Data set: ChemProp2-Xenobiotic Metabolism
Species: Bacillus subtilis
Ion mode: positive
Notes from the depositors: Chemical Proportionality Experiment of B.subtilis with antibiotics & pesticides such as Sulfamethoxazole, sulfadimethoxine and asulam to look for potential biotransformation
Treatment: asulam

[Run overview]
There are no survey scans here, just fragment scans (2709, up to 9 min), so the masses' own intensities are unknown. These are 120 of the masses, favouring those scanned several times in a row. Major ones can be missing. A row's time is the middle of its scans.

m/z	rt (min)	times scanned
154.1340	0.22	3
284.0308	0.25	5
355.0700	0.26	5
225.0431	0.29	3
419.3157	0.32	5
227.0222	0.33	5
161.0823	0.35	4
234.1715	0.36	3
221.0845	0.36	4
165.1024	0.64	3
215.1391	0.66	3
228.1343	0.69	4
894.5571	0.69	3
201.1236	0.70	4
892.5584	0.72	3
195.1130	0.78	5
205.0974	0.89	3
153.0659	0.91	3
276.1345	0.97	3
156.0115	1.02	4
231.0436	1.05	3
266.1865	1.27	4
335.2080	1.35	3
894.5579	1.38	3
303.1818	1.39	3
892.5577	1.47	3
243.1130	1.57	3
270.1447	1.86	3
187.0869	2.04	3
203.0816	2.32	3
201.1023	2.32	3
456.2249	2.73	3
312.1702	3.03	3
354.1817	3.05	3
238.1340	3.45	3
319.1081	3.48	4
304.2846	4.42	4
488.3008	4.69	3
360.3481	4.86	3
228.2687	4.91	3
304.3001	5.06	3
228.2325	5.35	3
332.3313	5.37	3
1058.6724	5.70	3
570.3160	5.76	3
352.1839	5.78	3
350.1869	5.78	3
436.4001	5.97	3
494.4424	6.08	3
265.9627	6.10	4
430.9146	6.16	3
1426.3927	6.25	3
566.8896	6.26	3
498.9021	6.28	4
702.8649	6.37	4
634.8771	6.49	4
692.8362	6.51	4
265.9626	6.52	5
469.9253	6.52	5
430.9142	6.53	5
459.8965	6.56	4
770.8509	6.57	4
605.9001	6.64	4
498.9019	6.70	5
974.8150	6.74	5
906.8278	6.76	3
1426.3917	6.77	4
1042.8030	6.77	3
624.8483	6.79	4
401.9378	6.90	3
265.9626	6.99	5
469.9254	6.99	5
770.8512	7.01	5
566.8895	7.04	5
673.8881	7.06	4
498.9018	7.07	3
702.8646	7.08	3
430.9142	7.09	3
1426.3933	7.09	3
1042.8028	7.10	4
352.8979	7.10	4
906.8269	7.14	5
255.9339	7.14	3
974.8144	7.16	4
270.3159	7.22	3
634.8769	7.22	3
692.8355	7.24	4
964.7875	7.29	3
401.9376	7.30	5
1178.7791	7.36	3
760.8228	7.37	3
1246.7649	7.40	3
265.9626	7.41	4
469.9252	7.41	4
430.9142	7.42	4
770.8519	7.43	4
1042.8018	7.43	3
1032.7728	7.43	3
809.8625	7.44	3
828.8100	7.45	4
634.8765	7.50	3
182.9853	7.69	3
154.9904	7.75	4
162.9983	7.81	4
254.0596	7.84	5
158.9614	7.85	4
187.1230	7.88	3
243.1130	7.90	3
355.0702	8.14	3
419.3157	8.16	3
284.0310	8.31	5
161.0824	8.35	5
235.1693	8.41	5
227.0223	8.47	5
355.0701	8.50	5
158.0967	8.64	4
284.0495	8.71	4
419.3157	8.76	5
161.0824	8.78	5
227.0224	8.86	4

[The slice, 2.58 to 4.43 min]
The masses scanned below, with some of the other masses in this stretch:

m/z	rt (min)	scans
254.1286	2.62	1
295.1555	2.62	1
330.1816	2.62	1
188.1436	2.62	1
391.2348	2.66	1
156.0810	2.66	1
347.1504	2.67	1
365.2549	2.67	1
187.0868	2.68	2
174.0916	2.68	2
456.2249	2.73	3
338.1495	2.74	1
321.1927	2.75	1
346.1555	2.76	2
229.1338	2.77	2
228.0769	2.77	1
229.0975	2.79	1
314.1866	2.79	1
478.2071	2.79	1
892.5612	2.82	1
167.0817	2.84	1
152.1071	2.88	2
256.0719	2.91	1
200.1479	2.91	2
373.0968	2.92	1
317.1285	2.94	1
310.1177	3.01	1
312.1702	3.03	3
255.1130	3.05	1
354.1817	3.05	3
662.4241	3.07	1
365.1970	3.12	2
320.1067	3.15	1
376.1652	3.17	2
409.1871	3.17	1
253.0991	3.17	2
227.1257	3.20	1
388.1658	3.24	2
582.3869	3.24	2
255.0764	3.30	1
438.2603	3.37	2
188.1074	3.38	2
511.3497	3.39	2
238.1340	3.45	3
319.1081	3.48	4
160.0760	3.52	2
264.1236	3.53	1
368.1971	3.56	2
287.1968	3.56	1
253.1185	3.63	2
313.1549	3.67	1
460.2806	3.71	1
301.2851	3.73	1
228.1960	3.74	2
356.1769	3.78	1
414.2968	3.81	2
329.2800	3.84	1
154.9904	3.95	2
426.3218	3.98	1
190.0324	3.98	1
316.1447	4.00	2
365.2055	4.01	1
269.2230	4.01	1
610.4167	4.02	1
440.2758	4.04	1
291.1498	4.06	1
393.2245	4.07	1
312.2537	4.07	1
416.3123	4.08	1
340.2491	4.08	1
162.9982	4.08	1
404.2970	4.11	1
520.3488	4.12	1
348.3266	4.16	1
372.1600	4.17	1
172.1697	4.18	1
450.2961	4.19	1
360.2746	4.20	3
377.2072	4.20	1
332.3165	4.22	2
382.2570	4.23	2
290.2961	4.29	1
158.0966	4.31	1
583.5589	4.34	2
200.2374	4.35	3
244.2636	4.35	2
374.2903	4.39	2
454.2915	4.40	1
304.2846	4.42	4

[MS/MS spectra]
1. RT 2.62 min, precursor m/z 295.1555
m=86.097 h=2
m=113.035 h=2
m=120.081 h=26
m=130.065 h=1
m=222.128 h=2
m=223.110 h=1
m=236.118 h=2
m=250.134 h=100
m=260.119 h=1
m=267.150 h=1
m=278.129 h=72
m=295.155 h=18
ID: Level 4: C17H18N4O | [M+H]+.
Peak assignments:
  m/z 295.155 C17H19N4O+ precursor
  m/z 278.129 C17H16N3O+ loss of NH3
  m/z 250.134 C16H16N3+ loss of CH3NO
  m/z 120.081 C8H10N+ loss of C9H9N3O

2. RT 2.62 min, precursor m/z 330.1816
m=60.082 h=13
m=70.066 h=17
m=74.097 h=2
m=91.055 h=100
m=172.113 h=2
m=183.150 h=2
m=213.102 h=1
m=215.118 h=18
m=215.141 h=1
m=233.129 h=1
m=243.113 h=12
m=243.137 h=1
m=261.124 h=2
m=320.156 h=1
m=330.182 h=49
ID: Ion formula probably C18H24N3O3+. (p = 0.84).
Peak assignments:
  m/z 330.182 C18H24N3O3+ precursor
  m/z 243.113 C14H15N2O2+ loss of C4H9NO
  m/z 215.118 C13H15N2O+ loss of C5H9NO2
  m/z 91.055 C7H7+
  m/z 70.066 C4H8N+
  m/z 60.082 C3H10N+

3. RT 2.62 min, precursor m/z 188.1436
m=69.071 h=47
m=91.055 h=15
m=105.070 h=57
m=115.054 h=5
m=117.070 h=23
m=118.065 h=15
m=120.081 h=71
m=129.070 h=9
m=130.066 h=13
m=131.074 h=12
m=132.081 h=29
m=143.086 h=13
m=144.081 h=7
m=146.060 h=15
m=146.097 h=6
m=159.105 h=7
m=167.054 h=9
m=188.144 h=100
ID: Composition C13H18N+; not identified further. (p = 0.99).
Peak assignments:
  m/z 188.144 C13H18N+ precursor
  m/z 146.097 C10H12N+ loss of C3H6
  m/z 144.081 C10H10N+ loss of C3H8
  m/z 143.086 C11H11+ loss of C2H7N
  m/z 132.081 C9H10N+ loss of C4H8
  m/z 131.074 C9H9N+•
  m/z 130.066 C9H8N+ loss of C4H10
  m/z 129.070 C10H9+ loss of C3H9N
  m/z 120.081 C8H10N+ loss of C5H8
  m/z 118.065 C8H8N+ loss of C5H10
  m/z 117.070 C9H9+ loss of C4H9N
  m/z 115.054 C9H7+ loss of C4H11N
  m/z 105.070 C8H9+ loss of C5H9N
  m/z 91.055 C7H7+ loss of C6H11N
  m/z 69.071 C5H9+ loss of C8H9N

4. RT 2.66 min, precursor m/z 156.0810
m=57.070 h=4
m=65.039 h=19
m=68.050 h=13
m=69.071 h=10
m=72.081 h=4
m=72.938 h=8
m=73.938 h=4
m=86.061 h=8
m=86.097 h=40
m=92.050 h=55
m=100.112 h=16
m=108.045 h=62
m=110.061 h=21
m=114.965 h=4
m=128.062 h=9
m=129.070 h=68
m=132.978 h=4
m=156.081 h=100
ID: Composition C11H10N+; not identified further. May be an in-source fragment.

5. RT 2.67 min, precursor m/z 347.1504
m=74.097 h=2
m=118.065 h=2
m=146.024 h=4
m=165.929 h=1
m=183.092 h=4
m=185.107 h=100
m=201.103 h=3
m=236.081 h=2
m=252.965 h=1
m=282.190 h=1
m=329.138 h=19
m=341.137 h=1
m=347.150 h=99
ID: Ion formula probably C20H19N4O2+. (p = 0.78).
Peak assignments:
  m/z 347.150 C20H19N4O2+ precursor
  m/z 185.107 C12H13N2+ loss of C8H6N2O2

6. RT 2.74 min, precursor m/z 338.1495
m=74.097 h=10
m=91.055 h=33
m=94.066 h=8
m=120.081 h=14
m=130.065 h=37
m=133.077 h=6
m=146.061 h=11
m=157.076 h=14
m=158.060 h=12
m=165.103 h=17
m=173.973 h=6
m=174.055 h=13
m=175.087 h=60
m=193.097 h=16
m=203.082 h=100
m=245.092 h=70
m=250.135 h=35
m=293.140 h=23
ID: C19H20N3O3+; most likely C19H19N3O3 as [M+H]+. No structure assigned. (p = 0.91).
Peak assignments:
  m/z 250.135 C16H16N3+ loss of C3H4O3
  m/z 245.092 C13H13N2O3+ loss of C6H7N
  m/z 203.082 C11H11N2O2+ loss of C8H9NO
  m/z 193.097 C10H13N2O2+ loss of C9H7NO
  m/z 175.087 C10H11N2O+ loss of C9H9NO2
  m/z 174.055 C10H8NO2+ loss of C9H12N2O
  m/z 165.103 C9H13N2O+ loss of C10H7NO2
  m/z 158.060 C10H8NO+ loss of C9H12N2O2
  m/z 157.076 C10H9N2+ loss of C9H11NO3
  m/z 146.061 C9H8NO+ loss of C10H12N2O2
  m/z 133.077 C8H9N2+
  m/z 130.065 C9H8N+
  m/z 120.081 C8H10N+
  m/z 94.066 C6H8N+
  m/z 91.055 C7H7+
  m/z 74.097 C4H12N+

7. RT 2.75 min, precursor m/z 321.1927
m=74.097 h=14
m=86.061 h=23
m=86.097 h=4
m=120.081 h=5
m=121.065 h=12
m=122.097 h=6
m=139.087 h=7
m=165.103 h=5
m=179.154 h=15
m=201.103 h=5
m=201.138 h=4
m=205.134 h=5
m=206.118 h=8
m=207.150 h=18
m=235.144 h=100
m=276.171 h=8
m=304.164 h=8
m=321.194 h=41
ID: Formula C16H24N4O3 ([M+H]+), rings plus double bonds: 7. No structure assigned.
Peak assignments:
  m/z 321.194 C16H25N4O3+ precursor
  m/z 276.171 C15H22N3O2+ loss of CH3NO
  m/z 235.144 C13H19N2O2+ loss of C3H6N2O
  m/z 207.150 C12H19N2O+ loss of C4H6N2O2
  m/z 206.118 C12H16NO2+ loss of C4H9N3O
  m/z 205.134 C12H17N2O+ loss of C4H8N2O2
  m/z 201.103 C12H13N2O+ loss of C4H12N2O2
  m/z 179.154 C11H19N2+ loss of C5H6N2O3
  m/z 165.103 C9H13N2O+ loss of C7H12N2O2
  m/z 139.087 C7H11N2O+ loss of C9H14N2O2
  m/z 122.097 C8H12N+ loss of C8H13N3O3
  m/z 121.065 C8H9O+
  m/z 120.081 C8H10N+
  m/z 86.097 C5H12N+
  m/z 86.061 C4H8NO+
  m/z 74.097 C4H12N+

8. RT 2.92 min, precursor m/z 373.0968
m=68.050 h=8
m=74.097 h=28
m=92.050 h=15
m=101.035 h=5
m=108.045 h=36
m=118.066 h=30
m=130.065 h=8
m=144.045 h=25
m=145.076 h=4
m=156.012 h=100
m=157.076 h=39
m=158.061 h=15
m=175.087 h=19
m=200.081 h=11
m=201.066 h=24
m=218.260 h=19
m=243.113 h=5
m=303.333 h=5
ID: C17H17N4O4S+; most likely C17H16N4O4S as [M+H]+. No structure assigned. (p = 0.98).
Peak assignments:
  m/z 243.113 C14H15N2O2+ loss of C3H2N2O2S
  m/z 200.081 C11H10N3O+ loss of C6H7NO3S
  m/z 175.087 C10H11N2O+ loss of C7H6N2O3S
  m/z 158.061 C10H8NO+
  m/z 157.076 C10H9N2+
  m/z 156.012 C6H6NO2S+
  m/z 145.076 C9H9N2+
  m/z 144.045 C9H6NO+
  m/z 130.065 C9H8N+
  m/z 118.066 C8H8N+
  m/z 108.045 C6H6NO+
  m/z 101.035 C3H5N2O2+
  m/z 92.050 C6H6N+
  m/z 68.050 C4H6N+

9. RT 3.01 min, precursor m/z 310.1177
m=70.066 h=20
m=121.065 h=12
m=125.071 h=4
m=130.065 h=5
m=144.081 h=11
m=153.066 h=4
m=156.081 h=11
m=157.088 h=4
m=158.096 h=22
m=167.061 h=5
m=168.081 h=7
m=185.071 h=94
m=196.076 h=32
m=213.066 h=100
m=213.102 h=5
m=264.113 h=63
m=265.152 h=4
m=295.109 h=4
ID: C17H16N3O3+; most likely C17H15N3O3 as [M+H]+. No structure assigned. (p = 0.96).
Peak assignments:
  m/z 264.113 C16H14N3O+ loss of CH2O2
  m/z 213.102 C13H13N2O+ loss of C4H3NO2
  m/z 213.066 C12H9N2O2+ loss of C5H7NO
  m/z 196.076 C13H10NO+ loss of C4H6N2O2
  m/z 185.071 C11H9N2O+ loss of C6H7NO2
  m/z 168.081 C12H10N+ loss of C5H6N2O3
  m/z 167.061 C11H7N2+ loss of C6H9NO3
  m/z 158.096 C11H12N+ loss of C6H4N2O3
  m/z 156.081 C11H10N+ loss of C6H6N2O3
  m/z 153.066 C7H9N2O2+ loss of C10H7NO
  m/z 144.081 C10H10N+ loss of C7H6N2O3
  m/z 130.065 C9H8N+ loss of C8H8N2O3
  m/z 121.065 C8H9O+ loss of C9H7N3O2
  m/z 70.066 C4H8N+
Structure candidates for C17H15N3O3 [M+H]+, most likely first:
  O=C(O)C1CCCN1C(=O)c1cc2c(cn1)[nH]c1ccccc12: 0.41
  something else: 0.59

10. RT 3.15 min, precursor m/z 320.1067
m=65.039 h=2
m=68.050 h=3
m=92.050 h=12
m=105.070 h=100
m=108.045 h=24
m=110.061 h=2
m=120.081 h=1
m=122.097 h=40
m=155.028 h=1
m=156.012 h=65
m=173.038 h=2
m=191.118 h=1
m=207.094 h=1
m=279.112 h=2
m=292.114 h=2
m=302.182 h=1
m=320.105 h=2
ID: C15H18N3O3S+; most likely C15H17N3O3S as [M+H]+. No structure assigned. (p = 1.00). Likely class: Benzene and substituted derivatives.
Peak assignments:
  m/z 320.105 C15H18N3O3S+ precursor
  m/z 156.012 C6H6NO2S+ loss of C9H12N2O
  m/z 122.097 C8H12N+ loss of C7H6N2O3S
  m/z 108.045 C6H6NO+
  m/z 105.070 C8H9+
  m/z 92.050 C6H6N+
Structure candidates for C15H17N3O3S [M+H]+, most likely first:
  Nc1ccc(S(=O)(=O)NC(=O)NCCc2ccccc2)cc1 (in silico): 0.23
  something else: 0.77

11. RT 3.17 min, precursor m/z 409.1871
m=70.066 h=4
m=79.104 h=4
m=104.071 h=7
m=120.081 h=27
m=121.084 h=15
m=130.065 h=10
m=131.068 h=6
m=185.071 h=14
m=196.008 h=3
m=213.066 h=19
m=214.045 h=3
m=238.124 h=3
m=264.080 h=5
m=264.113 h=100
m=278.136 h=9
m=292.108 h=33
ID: C22H25N4O4+; most likely C22H24N4O4 as [M+H]+. No structure assigned. (p = 0.95). Likely class: Carboxylic acids and derivatives.
Peak assignments:
  m/z 292.108 C17H14N3O2+ loss of C5H11NO2
  m/z 264.113 C16H14N3O+ loss of C6H11NO3
  m/z 213.066 C12H9N2O2+ loss of C10H16N2O2
  m/z 185.071 C11H9N2O+
  m/z 130.065 C9H8N+
  m/z 120.081 C8H10N+
  m/z 104.071 C4H10NO2+

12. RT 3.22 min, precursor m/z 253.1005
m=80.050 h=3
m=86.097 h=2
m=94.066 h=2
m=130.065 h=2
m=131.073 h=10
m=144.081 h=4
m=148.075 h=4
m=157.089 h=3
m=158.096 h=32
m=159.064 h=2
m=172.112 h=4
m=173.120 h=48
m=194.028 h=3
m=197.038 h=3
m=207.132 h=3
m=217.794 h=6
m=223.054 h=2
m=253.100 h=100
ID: C12H17N2O2S+; most likely C12H16N2O2S as [M+H]+. No structure assigned. (p = 0.94).
Peak assignments:
  m/z 253.100 C12H17N2O2S+ precursor
  m/z 223.054 C10H11N2O2S+ loss of C2H6
  m/z 197.038 C8H9N2O2S+ loss of C4H8
  m/z 194.028 C9H8NO2S+ loss of C3H9N
  m/z 173.120 C12H15N+•
  m/z 172.112 C12H14N+ loss of H3NO2S
  m/z 158.096 C11H12N+ loss of CH5NO2S
  m/z 148.075 C9H10NO+ loss of C3H7NOS
  m/z 144.081 C10H10N+ loss of C2H7NO2S
  m/z 131.073 C9H9N+•
  m/z 86.097 C5H12N+ loss of C7H5NO2S
  m/z 80.050 C5H6N+ loss of C7H11NO2S

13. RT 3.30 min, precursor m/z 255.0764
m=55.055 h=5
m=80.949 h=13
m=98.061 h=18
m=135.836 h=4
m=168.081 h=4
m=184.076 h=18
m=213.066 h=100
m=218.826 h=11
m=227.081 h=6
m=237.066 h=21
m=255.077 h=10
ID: C14H11N2O3+; most likely C14H10N2O3 as [M+H]+. No structure assigned. (p = 0.84).
Peak assignments:
  m/z 255.077 C14H11N2O3+ precursor
  m/z 237.066 C14H9N2O2+ loss of H2O
  m/z 227.081 C13H11N2O2+ loss of CO
  m/z 213.066 C12H9N2O2+ loss of C2H2O
  m/z 184.076 C12H10NO+ loss of C2HNO2
  m/z 168.081 C12H10N+ loss of C2HNO3
Structure candidates for C14H10N2O3 [M+H]+, most likely first:
  N-Acetylquestiomycin A, CC(=O)Nc1cc2nc3ccccc3oc-2cc1=O: 0.20
  3-acetyl-4-(1H-indol-3-yl)pyrrole-2,5-dione, CC(=O)C1=C(c2c[nH]c3ccccc23)C(=O)NC1=O: 0.03
  Sphecoline F, COc1ccc2c(c1)C1=CC(=O)N=C(C(C)=O)C1=N2: 0.03
  something else: 0.74

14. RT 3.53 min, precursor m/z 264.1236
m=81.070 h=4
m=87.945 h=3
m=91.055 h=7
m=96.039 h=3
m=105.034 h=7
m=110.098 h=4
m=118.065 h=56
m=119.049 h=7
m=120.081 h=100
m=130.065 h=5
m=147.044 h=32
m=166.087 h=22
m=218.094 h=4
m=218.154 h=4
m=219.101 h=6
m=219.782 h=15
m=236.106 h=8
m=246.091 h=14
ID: C14H18NO4+; most likely C14H17NO4 as [M+H]+. No structure assigned. (p = 0.93).
Peak assignments:
  m/z 166.087 C9H12NO2+ loss of C5H6O2
  m/z 147.044 C9H7O2+ loss of C5H11NO2
  m/z 130.065 C9H8N+ loss of C5H10O4
  m/z 120.081 C8H10N+ loss of C6H8O4
  m/z 119.049 C8H7O+ loss of C6H11NO3
  m/z 118.065 C8H8N+ loss of C6H10O4
  m/z 105.034 C7H5O+ loss of C7H13NO3
  m/z 91.055 C7H7+ loss of C7H11NO4
  m/z 81.070 C6H9+ loss of C8H9NO4
Structure candidates for C14H17NO4 [M+H]+, most likely first:
  2-(2-oxopentanoylamino)-3-phenylpropanoic acid, CCCC(=O)C(=O)NC(Cc1ccccc1)C(=O)O: 0.06
  CC(C)C(=O)C(=O)NC(Cc1ccccc1)C(=O)O (in silico): 0.05
  2-(4-oxopentanoylamino)-3-phenylpropanoic acid, CC(=O)CCC(=O)NC(Cc1ccccc1)C(=O)O: 0.04
  something else: 0.85

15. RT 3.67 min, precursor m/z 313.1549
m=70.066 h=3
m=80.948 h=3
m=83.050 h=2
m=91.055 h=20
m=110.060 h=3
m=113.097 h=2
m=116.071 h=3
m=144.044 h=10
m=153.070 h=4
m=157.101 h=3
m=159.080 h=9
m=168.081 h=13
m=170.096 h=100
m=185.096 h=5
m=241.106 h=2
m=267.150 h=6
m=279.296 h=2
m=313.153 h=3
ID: C18H21N2O3+; most likely C18H20N2O3 as [M+H]+. No structure assigned. (p = 0.97). Likely class: Carboxylic acids and derivatives.
Peak assignments:
  m/z 313.153 C18H21N2O3+ precursor
  m/z 267.150 C17H19N2O+ loss of CH2O2
  m/z 185.096 C13H13O+ loss of C5H8N2O2
  m/z 170.096 C12H12N+ loss of C6H9NO3
  m/z 168.081 C12H10N+ loss of C6H11NO3
  m/z 144.044 C9H6NO+ loss of C9H15NO2
  m/z 91.055 C7H7+

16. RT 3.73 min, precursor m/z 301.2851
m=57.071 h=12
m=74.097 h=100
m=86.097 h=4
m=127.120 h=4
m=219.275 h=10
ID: Composition C17H37N2O2+; not identified further. (p = 0.91).
Peak assignments:
  m/z 86.097 C5H12N+
  m/z 74.097 C4H12N+
  m/z 57.071 C4H9+

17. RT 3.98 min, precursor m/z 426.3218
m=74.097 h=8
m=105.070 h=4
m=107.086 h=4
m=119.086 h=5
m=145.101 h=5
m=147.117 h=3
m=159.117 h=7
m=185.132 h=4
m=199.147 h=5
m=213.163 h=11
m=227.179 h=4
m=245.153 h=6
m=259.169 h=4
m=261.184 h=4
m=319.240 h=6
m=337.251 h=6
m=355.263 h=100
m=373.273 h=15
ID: Composition C24H44NO5+; not identified further. (p = 1.00). Likely class: Steroids and steroid derivatives.
Peak assignments:
  m/z 355.263 C24H35O2+
  m/z 213.163 C16H21+
  m/z 159.117 C12H15+
  m/z 145.101 C11H13+
  m/z 119.086 C9H11+
  m/z 105.070 C8H9+

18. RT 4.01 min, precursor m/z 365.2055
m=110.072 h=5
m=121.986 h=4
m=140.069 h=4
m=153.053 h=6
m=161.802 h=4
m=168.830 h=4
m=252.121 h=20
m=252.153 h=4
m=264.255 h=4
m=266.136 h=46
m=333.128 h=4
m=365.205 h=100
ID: C17H30N2NaO5+; most likely C17H30N2O5 as [M+Na]+. No structure assigned. (p = 0.96). Likely class: Carboxylic acids and derivatives.
Peak assignments:
  m/z 365.205 C17H30N2NaO5+ precursor
  m/z 266.136 C12H21NNaO4+ loss of C5H9NO
  m/z 252.121 C11H19NNaO4+ loss of C6H11NO
  m/z 153.053 C6H10NaO3+
  m/z 140.069 C5H11NNaO2+
Structure candidates for C17H30N2O5 [M+Na]+, most likely first:
  CC(C)CC(=O)C(=O)NC(CC(C)C)C(=O)NC(C(=O)O)C(C)C (in silico): 0.10
  CCC(C)C(NC(=O)C(=O)CC(C)C)C(=O)NC(C(=O)O)C(C)C (in silico): 0.06
  something else: 0.84

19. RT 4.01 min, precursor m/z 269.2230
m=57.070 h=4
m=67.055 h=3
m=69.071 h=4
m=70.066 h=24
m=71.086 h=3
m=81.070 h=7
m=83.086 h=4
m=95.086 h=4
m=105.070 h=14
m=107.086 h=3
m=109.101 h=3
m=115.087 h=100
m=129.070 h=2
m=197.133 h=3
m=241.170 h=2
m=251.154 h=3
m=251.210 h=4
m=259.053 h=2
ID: Ion formula probably C15H29N2O2+. (p = 0.66).
Peak assignments:
  m/z 115.087 C5H11N2O+ loss of C10H18O
  m/z 105.070 C8H9+
  m/z 95.086 C7H11+ loss of C8H18N2O2
  m/z 81.070 C6H9+ loss of C9H20N2O2
  m/z 70.066 C4H8N+ loss of C11H21NO2
  m/z 69.071 C5H9+
  m/z 57.070 C4H9+

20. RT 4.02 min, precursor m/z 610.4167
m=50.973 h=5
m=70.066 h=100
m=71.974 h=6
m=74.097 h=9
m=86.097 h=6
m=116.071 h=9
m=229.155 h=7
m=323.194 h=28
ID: Fragments with one fitting formula: 116.071 C5H10NO2+, 86.097 C5H12N+. Formula: undetermined. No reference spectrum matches.

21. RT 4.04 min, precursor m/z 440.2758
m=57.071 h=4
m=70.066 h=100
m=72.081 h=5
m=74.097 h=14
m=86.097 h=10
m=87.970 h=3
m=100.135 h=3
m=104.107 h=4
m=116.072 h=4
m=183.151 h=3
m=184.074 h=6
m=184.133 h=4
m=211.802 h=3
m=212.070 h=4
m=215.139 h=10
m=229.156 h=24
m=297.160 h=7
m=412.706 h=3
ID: C22H38N3O6+; most likely C22H37N3O6 as [M+H]+. No structure assigned. (p = 0.82).
Peak assignments:
  m/z 229.156 C11H21N2O3+
  m/z 215.139 C10H19N2O3+
  m/z 104.107 C5H14NO+
  m/z 86.097 C5H12N+
  m/z 74.097 C4H12N+
  m/z 72.081 C4H10N+
  m/z 70.066 C4H8N+
  m/z 57.071 C4H9+

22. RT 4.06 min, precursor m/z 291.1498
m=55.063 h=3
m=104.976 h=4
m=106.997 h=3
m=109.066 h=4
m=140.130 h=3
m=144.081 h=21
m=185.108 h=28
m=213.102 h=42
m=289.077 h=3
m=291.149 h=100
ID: C19H19N2O+; most likely C19H18N2O as [M+H]+. No structure assigned. (p = 0.95).
Peak assignments:
  m/z 291.149 C19H19N2O+ precursor
  m/z 213.102 C13H13N2O+ loss of C6H6
  m/z 185.108 C12H13N2+ loss of C7H6O
  m/z 144.081 C10H10N+ loss of C9H9NO
  m/z 109.066 C7H9O+ loss of C12H10N2
Structure candidates for C19H18N2O [M+H]+, most likely first:
  Sorazinone B, Cc1nc(Cc2ccccc2)c(=O)[nH]c1Cc1ccccc1: 0.38
  something else: 0.62

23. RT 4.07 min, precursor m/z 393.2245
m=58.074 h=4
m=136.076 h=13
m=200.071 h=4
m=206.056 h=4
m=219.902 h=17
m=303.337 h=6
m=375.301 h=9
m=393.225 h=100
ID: Ion formula probably C20H34NaO6+. This ion alone may not settle the call.

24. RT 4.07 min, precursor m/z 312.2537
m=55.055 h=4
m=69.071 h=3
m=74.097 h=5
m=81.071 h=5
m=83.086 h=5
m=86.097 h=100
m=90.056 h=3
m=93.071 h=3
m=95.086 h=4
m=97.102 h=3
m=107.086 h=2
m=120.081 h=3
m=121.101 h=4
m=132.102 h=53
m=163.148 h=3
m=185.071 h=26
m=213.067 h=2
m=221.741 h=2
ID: Likely the lipid FA 12:1 amide of leucine (C18H33NO3, [M+H]+). (p = 0.77).
Peak assignments:
  m/z 132.102 C6H14NO2+ loss of C12H20O
  m/z 121.101 C9H13+ loss of C9H21NO3
  m/z 86.097 C5H12N+
  m/z 83.086 C6H11+
  m/z 81.071 C6H9+
  m/z 74.097 C4H12N+

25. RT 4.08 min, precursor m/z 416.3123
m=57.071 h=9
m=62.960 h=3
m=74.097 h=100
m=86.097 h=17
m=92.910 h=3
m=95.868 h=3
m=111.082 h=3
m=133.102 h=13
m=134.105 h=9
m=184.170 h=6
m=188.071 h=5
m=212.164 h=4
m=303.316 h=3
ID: Fragments with one fitting formula: 133.102 C10H13+, 86.097 C5H12N+. Formula: undetermined. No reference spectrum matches.

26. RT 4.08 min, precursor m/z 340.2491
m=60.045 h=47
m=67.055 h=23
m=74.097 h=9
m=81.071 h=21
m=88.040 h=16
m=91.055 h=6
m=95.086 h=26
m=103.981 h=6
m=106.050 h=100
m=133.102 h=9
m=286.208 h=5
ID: C19H34NO4+; most likely C19H33NO4 as [M+H]+. No structure assigned. (p = 0.92). Likely class: Carboxylic acids and derivatives.
Peak assignments:
  m/z 133.102 C10H13+
  m/z 106.050 C3H8NO3+
  m/z 95.086 C7H11+
  m/z 91.055 C7H7+
  m/z 88.040 C3H6NO2+
  m/z 81.071 C6H9+
  m/z 74.097 C4H12N+
  m/z 67.055 C5H7+
  m/z 60.045 C2H6NO+

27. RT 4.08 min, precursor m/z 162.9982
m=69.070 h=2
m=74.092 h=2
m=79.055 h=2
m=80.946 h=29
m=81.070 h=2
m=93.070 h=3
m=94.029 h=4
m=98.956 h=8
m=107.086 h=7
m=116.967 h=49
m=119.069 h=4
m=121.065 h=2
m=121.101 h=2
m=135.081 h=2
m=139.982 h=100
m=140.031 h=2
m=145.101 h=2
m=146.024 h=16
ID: Reads as inorganic or metal-containing ion. (p = 0.80)

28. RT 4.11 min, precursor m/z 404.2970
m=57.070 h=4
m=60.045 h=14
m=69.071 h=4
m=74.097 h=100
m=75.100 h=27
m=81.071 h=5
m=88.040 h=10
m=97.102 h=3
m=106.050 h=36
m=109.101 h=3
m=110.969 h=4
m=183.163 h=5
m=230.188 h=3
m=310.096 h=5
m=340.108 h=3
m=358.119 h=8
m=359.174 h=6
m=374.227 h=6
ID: Fragments with one fitting formula: 106.050 C3H8NO3+, 88.040 C3H6NO2+. Formula: undetermined. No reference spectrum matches.

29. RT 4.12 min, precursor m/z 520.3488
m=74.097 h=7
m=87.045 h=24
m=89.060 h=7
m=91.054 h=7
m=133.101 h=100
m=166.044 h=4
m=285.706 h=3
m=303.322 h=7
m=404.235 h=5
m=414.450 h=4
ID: Ion formula probably C26H50NO9+. (p = 0.68).
Peak assignments:
  m/z 133.101 C10H13+
  m/z 91.054 C7H7+
  m/z 89.060 C4H9O2+
  m/z 87.045 C4H7O2+

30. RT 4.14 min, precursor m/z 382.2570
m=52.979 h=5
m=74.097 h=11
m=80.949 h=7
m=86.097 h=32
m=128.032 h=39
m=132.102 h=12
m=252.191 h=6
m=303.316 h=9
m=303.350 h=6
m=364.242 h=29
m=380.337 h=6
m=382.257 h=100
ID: C19H37NNaO5+; most likely C19H37NO5 as [M+Na]+. No structure assigned. (p = 0.92). Likely class: Carboxylic acids and derivatives. This ion alone may not settle the call.
Peak assignments:
  m/z 382.257 C19H37NNaO5+ precursor
  m/z 132.102 C6H14NO2+
  m/z 128.032 C3H7NNaO3+
  m/z 86.097 C5H12N+
  m/z 74.097 C4H12N+

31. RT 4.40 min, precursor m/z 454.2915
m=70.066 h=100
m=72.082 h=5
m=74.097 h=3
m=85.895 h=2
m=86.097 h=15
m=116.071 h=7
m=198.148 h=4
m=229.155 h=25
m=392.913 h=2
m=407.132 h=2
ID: Ion formula probably C23H40N3O6+. (p = 0.78). Likely class: Carboxylic acids and derivatives.
Peak assignments:
  m/z 229.155 C11H21N2O3+
  m/z 116.071 C5H10NO2+
  m/z 86.097 C5H12N+
  m/z 72.082 C4H10N+
  m/z 70.066 C4H8N+

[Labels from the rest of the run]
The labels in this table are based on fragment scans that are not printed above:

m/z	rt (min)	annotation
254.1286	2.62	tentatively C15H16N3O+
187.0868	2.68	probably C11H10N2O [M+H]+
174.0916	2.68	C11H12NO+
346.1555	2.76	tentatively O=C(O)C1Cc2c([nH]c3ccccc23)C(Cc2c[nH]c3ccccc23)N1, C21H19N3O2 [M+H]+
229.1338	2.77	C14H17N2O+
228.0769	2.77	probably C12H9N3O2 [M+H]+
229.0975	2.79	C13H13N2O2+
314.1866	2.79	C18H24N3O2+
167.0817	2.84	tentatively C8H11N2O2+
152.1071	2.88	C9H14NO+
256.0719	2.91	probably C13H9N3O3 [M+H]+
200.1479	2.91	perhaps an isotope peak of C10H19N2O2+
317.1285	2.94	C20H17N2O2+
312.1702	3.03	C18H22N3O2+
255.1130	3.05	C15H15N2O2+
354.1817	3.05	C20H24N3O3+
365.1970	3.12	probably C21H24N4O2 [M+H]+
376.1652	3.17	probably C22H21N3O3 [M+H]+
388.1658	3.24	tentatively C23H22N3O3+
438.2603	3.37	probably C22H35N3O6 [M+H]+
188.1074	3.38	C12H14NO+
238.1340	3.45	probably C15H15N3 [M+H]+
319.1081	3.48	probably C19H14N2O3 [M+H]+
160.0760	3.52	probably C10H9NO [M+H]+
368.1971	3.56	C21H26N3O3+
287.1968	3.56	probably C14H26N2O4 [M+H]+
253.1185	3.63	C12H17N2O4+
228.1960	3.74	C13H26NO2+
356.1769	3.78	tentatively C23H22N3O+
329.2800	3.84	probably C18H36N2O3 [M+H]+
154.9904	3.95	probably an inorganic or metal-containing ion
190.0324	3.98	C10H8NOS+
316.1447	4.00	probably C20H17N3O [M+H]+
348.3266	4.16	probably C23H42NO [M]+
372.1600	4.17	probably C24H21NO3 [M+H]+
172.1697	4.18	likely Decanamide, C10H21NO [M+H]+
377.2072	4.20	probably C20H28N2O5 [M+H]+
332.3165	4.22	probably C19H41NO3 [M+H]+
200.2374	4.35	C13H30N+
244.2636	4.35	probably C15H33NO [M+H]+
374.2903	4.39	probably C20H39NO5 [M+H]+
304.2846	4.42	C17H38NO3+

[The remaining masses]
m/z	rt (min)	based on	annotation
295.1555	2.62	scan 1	probably C17H18N4O [M+H]+
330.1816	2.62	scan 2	tentatively C18H24N3O3+
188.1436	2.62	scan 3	C13H18N+
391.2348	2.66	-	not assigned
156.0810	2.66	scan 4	probably C11H10N+
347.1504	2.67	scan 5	tentatively C20H19N4O2+
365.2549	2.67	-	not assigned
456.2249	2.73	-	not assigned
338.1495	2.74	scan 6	probably C19H19N3O3 [M+H]+
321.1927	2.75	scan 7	probably C16H24N4O3 [M+H]+
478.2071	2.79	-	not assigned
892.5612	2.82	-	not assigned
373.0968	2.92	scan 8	probably C17H16N4O4S [M+H]+
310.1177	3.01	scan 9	probably C17H15N3O3 [M+H]+
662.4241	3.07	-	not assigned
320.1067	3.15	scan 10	probably C15H17N3O3S [M+H]+
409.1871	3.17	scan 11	probably C22H24N4O4 [M+H]+
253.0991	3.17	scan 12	probably C12H16N2O2S [M+H]+
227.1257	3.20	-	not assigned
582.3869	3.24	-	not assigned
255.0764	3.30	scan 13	probably C14H10N2O3 [M+H]+
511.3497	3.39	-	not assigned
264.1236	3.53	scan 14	probably C14H17NO4 [M+H]+
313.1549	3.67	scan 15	probably C18H20N2O3 [M+H]+
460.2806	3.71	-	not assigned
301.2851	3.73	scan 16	C17H37N2O2+
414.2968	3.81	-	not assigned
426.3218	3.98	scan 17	C24H44NO5+
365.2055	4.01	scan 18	probably C17H30N2O5 [M+Na]+
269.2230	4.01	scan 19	tentatively C15H29N2O2+
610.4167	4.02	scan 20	not assigned
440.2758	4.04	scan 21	probably C22H37N3O6 [M+H]+
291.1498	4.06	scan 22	probably C19H18N2O [M+H]+
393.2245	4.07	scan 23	tentatively C20H34NaO6+
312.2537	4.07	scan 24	likely FA 12:1 amide of leucine, C18H33NO3 [M+H]+
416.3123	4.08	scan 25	not assigned
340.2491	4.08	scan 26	probably C19H33NO4 [M+H]+
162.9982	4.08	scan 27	probably an inorganic or metal-containing ion
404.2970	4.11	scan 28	not assigned
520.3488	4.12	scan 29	tentatively C26H50NO9+
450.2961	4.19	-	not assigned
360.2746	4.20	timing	probably [M+H]+ of the molecule that gives 382.2570 (C19H37NO5)
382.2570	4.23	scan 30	probably C19H37NO5 [M+Na]+
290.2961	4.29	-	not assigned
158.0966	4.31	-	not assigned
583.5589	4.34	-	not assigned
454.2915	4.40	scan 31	tentatively C23H40N3O6+

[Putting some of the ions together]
- At 4.23 min, 2 masses probably come from one molecule, C19H37NO5: 382.2570 [M+Na]+ and 360.2746 [M+H]+.